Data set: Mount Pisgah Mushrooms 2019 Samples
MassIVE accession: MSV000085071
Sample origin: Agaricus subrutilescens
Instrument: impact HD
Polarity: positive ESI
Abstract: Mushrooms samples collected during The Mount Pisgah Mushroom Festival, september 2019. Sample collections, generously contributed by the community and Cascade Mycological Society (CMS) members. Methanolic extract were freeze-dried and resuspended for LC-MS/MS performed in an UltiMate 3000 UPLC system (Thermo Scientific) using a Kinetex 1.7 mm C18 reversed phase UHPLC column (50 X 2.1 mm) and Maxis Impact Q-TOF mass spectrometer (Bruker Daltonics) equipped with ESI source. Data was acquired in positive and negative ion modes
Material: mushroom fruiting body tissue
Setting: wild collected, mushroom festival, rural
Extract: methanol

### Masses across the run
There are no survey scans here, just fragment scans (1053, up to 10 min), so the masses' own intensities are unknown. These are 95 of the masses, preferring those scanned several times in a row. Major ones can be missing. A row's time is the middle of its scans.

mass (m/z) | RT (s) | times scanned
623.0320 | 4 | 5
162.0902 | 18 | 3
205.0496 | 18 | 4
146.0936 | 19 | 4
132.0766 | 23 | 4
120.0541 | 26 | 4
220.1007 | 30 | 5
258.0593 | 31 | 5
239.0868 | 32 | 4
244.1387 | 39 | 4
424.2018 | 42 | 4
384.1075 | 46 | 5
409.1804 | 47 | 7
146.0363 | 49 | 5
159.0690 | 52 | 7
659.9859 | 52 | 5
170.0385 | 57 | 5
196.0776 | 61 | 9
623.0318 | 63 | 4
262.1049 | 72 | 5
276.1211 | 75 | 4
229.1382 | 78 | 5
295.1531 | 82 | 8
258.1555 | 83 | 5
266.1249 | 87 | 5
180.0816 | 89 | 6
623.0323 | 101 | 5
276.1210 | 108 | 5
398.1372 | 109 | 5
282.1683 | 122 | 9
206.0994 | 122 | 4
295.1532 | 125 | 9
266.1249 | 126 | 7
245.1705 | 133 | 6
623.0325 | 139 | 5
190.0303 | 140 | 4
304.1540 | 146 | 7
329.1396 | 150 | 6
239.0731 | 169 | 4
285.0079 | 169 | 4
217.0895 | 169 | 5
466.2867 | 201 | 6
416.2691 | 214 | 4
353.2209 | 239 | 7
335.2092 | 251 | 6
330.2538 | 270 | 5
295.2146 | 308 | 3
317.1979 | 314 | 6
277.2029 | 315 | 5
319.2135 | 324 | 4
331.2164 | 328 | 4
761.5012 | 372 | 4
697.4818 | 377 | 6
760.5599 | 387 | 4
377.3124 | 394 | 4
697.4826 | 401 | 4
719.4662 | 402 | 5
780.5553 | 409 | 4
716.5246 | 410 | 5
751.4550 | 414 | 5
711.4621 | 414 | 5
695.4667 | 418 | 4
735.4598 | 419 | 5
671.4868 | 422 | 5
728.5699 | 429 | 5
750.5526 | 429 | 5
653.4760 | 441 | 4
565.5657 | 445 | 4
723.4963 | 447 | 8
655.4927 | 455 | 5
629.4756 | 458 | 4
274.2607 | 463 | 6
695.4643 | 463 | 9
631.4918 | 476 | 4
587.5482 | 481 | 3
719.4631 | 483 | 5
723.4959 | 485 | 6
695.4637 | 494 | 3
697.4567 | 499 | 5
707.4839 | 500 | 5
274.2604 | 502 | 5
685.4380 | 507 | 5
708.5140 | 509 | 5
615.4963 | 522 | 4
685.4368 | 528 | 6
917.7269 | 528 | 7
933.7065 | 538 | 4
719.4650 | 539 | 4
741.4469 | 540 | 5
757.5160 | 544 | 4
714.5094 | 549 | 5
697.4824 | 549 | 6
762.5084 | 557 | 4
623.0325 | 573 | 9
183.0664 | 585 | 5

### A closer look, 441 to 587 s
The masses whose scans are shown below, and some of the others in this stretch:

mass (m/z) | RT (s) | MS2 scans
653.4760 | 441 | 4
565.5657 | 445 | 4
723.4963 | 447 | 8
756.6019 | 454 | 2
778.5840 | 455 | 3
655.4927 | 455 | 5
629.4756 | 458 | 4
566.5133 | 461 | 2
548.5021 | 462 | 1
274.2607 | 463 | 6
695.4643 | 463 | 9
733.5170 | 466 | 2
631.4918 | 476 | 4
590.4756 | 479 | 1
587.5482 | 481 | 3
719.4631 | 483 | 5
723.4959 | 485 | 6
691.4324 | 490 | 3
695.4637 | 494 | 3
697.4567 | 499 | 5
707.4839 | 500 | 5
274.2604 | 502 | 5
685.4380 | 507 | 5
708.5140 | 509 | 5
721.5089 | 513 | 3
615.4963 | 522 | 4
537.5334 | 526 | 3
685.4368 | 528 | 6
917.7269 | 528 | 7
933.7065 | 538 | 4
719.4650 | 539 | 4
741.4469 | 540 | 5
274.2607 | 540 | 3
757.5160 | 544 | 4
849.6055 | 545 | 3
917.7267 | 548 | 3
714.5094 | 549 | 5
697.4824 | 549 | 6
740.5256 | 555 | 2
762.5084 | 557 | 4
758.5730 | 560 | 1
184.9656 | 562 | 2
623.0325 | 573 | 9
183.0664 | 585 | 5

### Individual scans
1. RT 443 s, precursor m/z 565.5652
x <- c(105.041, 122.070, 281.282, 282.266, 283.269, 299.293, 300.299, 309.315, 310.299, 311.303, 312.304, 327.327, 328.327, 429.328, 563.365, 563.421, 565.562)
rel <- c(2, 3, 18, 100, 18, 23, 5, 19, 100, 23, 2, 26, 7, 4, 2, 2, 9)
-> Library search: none. Tentative formulas, best first: C36H73N2O2+, score 0.17.

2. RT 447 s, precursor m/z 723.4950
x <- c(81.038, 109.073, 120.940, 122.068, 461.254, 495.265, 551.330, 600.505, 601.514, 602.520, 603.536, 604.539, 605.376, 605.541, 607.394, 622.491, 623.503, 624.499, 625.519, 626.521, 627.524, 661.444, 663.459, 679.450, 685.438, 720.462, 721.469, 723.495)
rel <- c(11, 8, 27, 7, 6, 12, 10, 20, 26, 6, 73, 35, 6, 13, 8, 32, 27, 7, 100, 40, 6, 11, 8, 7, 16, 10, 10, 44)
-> C39H73NaO8P+; most likely C39H73O8P as [M+Na]+. No structure assigned. Confidence 0.97.
Peaks: 601.514: C37H70NaO4+; 625.519: C39H70NaO4+; 723.495: C39H73NaO8P+ (precursor)

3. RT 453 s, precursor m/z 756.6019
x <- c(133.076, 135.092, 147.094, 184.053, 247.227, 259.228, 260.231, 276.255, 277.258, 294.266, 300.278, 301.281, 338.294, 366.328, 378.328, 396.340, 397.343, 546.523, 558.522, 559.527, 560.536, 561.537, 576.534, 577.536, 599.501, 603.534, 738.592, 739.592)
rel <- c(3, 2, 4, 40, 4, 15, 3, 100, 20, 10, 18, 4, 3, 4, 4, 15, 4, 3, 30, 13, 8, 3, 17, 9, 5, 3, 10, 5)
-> Likely the lipid HexCer 37:2;O3 (C43H81NO9, [M+H]+). This scan alone may not settle the call. Confidence 0.76.
Peaks: 247.227: C14H31O3+; 259.228: C15H31O3+; 276.255: C15H34NO3+; 396.340: C28H44O+•; 576.534: C37H70NO3+

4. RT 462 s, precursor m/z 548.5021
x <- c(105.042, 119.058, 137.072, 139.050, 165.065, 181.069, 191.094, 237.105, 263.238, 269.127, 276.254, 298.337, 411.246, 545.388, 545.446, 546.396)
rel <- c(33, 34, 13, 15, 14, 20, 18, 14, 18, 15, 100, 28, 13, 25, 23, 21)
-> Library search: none. Tentative formulas, best first: C35H66NO3+, score 0.09. Fragments with one fitting formula: 139.050 C6H7N2O2+.

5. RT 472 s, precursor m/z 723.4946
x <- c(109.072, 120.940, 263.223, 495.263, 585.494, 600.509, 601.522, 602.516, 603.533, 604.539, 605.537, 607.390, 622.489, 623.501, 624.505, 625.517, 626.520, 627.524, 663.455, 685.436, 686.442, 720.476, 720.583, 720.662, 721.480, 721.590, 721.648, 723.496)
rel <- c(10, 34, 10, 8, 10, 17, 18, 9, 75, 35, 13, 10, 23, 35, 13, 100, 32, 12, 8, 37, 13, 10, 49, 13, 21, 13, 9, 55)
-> C39H73NaO8P+; most likely C39H73O8P as [M+Na]+. No structure assigned.

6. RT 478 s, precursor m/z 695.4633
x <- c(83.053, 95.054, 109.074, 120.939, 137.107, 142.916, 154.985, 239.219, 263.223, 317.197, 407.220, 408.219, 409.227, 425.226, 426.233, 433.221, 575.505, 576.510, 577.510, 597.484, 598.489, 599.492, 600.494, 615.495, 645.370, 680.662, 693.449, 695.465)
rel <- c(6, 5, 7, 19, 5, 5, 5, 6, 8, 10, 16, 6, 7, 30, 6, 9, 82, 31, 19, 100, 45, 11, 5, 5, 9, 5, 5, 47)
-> Likely the lipid PA 34:2 (C37H69O8P, [M+Na]+). Confidence 0.87.
Peaks: 407.220: C19H36O7P+; 425.226: C17H39NaO8P+; 597.484: C37H66NaO4+; 615.495: C37H68NaO5+; 695.465: C37H69NaO8P+ (precursor)

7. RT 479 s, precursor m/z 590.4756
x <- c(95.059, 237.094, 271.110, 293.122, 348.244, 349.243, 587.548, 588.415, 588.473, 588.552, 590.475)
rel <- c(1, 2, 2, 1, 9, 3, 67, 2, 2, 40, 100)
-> Best ion formula, uncertain: C34H65NNaO5+. Much of the strong signal is not assigned to this ion.

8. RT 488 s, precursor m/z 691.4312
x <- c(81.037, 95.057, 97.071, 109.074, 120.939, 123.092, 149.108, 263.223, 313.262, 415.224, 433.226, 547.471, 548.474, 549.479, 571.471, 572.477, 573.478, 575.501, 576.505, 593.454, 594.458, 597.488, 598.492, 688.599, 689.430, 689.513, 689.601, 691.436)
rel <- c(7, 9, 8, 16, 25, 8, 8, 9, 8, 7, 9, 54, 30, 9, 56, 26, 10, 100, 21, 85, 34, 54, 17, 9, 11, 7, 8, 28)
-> Ion formula C37H65NaO8P+; adduct and structure open.

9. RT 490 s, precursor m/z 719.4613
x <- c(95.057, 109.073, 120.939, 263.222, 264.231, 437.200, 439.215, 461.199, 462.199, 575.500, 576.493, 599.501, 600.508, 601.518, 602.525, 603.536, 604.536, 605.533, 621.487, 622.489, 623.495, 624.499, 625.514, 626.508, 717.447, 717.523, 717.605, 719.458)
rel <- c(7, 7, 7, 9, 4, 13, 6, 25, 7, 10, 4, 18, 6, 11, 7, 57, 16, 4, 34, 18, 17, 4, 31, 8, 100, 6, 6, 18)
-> Ion formula C39H69NaO8P+; adduct and structure open.

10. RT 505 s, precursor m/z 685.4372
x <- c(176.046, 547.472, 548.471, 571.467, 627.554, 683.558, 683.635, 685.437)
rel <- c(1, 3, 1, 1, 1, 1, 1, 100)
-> Best ion formula, uncertain: C42H63NaO4P+. This ion alone may not settle the call.

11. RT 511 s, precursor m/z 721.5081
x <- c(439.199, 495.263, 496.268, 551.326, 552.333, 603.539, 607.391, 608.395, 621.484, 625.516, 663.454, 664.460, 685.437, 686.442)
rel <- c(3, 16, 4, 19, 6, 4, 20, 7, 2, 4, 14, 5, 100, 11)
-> Best ion formula, uncertain: C44H70N2O4P+. This ion alone may not settle the call. Much of the strong signal is not assigned to this ion.

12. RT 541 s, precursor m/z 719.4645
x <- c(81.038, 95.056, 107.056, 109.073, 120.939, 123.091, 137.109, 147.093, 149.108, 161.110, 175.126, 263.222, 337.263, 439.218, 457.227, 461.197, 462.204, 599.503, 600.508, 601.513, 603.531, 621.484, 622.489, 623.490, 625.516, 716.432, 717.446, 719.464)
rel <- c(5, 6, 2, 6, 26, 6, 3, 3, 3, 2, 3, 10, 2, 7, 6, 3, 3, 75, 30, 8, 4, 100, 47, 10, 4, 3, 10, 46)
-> Tentatively the lipid PA 36:4 (C39H69O8P, [M+Na]+). Confidence 0.51.
Peaks: 263.222: C14H31O4+; 599.503: C37H68NaO4+; 621.484: C39H66NaO4+; 719.464: C39H69NaO8P+ (precursor)

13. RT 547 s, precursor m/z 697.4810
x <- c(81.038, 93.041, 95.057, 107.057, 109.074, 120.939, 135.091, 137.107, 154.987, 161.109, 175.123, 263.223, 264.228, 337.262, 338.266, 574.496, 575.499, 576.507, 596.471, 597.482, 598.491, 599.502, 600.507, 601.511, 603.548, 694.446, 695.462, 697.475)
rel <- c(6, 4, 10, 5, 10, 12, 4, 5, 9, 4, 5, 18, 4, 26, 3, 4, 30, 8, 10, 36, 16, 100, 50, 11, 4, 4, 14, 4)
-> C39H70O8P+; most likely C39H69O8P as [M+H]+. No structure assigned.

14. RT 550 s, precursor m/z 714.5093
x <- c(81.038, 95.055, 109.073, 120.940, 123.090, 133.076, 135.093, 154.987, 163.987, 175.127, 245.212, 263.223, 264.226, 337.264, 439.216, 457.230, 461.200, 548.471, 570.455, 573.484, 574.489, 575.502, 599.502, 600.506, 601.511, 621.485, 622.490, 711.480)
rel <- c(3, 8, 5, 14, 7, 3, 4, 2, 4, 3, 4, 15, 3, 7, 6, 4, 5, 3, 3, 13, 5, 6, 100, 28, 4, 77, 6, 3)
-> Likely the lipid PE 34:3 (C39H72NO8P, [M+H]+). This scan alone may not settle the call. Confidence 0.72.
Peaks: 245.212: C14H29O3+; 263.223: C17H29NO+•; 575.502: C37H67O4+; 621.485: C34H70O7P+

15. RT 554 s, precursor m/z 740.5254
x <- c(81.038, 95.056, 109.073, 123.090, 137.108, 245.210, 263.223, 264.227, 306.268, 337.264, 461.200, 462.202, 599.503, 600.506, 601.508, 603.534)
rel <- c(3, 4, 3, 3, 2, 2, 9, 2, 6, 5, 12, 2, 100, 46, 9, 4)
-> Fragments are those of a phosphatidylethanolamine. Mass fits PE 36:4, C41H74NO8P, as [M+H]+.
Peaks: 263.223: C14H31O4+; 599.503: C39H67O4+; 603.534: C39H71O4+

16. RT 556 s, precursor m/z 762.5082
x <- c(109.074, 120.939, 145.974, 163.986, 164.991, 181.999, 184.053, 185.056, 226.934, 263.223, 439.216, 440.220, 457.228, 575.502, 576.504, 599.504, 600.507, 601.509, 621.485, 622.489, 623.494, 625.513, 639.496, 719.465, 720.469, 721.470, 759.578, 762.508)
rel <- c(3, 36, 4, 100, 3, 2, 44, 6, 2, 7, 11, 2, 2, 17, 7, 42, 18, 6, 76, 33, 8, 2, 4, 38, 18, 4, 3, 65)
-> Elutes with scan 15, and the two masses fit one molecule, C41H74NO8P, as [M+H]+ there and [M+Na]+ here. Likely the lipid PE 36:4 (C41H74NO8P, [M+Na]+). This ion alone may not settle the call. Confidence 0.85.
Peaks: 263.223: C14H31O4+; 621.485: C39H66NaO4+; 719.465: C39H69NaO8P+; 762.508: C41H74NNaO8P+ (precursor)

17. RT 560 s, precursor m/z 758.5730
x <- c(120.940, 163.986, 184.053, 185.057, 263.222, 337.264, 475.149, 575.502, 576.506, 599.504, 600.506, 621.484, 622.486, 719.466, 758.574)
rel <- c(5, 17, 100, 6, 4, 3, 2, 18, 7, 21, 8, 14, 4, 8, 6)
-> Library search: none. Tentative formulas, best first: C42H81NO8P+, score 0.38.

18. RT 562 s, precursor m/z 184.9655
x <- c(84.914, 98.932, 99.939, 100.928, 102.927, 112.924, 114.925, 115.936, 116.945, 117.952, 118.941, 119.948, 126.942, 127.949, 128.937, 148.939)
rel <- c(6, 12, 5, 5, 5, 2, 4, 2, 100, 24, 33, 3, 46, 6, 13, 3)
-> Likely inorganic or metal-containing ion. Confidence 0.80.

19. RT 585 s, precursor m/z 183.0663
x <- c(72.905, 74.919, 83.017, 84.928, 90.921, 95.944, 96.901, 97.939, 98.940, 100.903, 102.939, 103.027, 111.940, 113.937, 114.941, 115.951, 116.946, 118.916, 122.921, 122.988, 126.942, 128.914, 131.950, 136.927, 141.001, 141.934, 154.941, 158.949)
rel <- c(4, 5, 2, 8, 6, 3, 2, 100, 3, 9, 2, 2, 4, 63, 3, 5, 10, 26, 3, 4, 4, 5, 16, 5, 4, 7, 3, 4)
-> Likely inorganic or metal-containing ion. Confidence 0.80.

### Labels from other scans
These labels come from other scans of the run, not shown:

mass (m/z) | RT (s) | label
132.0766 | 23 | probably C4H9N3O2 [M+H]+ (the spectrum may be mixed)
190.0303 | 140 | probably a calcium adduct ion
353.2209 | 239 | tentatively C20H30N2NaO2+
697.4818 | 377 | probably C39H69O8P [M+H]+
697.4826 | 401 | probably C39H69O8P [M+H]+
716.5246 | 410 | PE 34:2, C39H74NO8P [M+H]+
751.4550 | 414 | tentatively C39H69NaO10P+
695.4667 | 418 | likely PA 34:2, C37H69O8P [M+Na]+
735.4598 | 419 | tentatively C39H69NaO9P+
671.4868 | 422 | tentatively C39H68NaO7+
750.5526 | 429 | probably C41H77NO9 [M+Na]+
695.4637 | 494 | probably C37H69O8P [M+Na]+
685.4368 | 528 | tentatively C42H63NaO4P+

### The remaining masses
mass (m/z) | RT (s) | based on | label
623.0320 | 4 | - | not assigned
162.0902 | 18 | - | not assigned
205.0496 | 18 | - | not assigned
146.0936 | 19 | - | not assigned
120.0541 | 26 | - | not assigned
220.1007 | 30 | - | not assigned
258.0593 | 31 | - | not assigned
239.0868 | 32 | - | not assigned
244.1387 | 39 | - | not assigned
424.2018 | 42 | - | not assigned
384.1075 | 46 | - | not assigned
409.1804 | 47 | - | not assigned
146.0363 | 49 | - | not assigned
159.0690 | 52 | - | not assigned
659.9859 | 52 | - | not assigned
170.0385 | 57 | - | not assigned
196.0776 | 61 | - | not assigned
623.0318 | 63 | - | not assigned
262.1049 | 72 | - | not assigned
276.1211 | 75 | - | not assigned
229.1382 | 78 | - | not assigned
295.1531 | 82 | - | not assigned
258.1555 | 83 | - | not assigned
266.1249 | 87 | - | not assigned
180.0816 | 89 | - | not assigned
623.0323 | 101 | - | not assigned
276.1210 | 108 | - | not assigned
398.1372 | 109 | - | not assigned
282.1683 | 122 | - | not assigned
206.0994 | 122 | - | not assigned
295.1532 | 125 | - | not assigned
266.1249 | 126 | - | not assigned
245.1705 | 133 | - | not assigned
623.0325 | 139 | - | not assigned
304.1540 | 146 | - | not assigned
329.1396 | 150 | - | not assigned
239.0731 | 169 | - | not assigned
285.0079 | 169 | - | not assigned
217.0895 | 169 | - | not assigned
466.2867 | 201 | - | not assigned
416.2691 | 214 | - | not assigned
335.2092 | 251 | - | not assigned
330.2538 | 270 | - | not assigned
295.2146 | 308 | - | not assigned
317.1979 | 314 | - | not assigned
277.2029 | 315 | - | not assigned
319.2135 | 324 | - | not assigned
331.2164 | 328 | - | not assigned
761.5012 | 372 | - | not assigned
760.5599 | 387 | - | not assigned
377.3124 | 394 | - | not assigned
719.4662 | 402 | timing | probably [M+Na]+ of the molecule that gives 697.4826 (C39H69O8P)
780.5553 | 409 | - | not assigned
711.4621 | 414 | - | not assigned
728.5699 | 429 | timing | probably [M+H]+ of the molecule that gives 750.5526 (C41H77NO9)
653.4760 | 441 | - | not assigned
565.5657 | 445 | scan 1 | not assigned
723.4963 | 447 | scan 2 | probably C39H73O8P [M+Na]+
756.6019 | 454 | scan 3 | likely HexCer 37:2;O3, C43H81NO9 [M+H]+
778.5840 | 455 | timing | probably [M+Na]+ of the molecule that gives 756.6019 (likely HexCer 37:2;O3)
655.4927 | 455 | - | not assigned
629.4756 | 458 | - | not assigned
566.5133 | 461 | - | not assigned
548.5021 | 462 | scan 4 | not assigned
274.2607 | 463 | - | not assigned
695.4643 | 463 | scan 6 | likely PA 34:2, C37H69O8P [M+Na]+
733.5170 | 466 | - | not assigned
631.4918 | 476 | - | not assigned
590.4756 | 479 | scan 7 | tentatively C34H65NNaO5+ (the spectrum may be mixed)
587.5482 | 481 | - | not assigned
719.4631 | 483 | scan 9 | probably C39H69NaO8P+
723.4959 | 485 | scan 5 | probably C39H73O8P [M+Na]+
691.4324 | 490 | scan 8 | probably C37H65NaO8P+
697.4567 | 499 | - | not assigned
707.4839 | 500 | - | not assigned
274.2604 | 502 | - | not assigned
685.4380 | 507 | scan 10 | tentatively C42H63NaO4P+
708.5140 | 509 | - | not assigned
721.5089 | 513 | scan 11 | tentatively C44H70N2O4P+ (the spectrum may be mixed)
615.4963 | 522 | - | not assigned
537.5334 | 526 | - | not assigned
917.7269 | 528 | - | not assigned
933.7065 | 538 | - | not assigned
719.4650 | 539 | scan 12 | tentatively PA 36:4, C39H69O8P [M+Na]+
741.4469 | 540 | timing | probably [M+2Na-H]+ of the molecule that gives 719.4650 (tentatively PA 36:4)
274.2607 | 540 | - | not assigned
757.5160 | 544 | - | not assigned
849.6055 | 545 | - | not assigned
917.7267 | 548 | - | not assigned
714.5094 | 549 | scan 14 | likely PE 34:3, C39H72NO8P [M+H]+
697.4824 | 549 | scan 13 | probably C39H69O8P [M+H]+
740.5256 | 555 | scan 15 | PE 36:4, C41H74NO8P [M+H]+
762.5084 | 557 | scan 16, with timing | probably [M+Na]+ of the molecule that gives 740.5256 (PE 36:4)
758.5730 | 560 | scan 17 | not assigned
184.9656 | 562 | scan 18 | probably an inorganic or metal-containing ion
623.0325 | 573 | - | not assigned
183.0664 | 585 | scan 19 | probably an inorganic or metal-containing ion

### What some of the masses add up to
- At 401 s, 2 masses probably come from one molecule, C39H69O8P: 697.4826 [M+H]+ and 719.4662 [M+Na]+.
- At 429 s, 2 masses probably come from one molecule, C41H77NO9: 750.5526 [M+Na]+ and 728.5699 [M+H]+.
- At 454 s, 2 masses probably come from one molecule, likely HexCer 37:2;O3 (C43H81NO9): 756.6019 [M+H]+ and 778.5840 [M+Na]+.
- At 539 s, 2 masses probably come from one molecule, tentatively PA 36:4 (C39H69O8P): 719.4650 [M+Na]+ and 741.4469 [M+2Na-H]+.
- At 555 s, 2 masses probably come from one molecule, PE 36:4 (C41H74NO8P): 740.5256 [M+H]+ and 762.5084 [M+Na]+.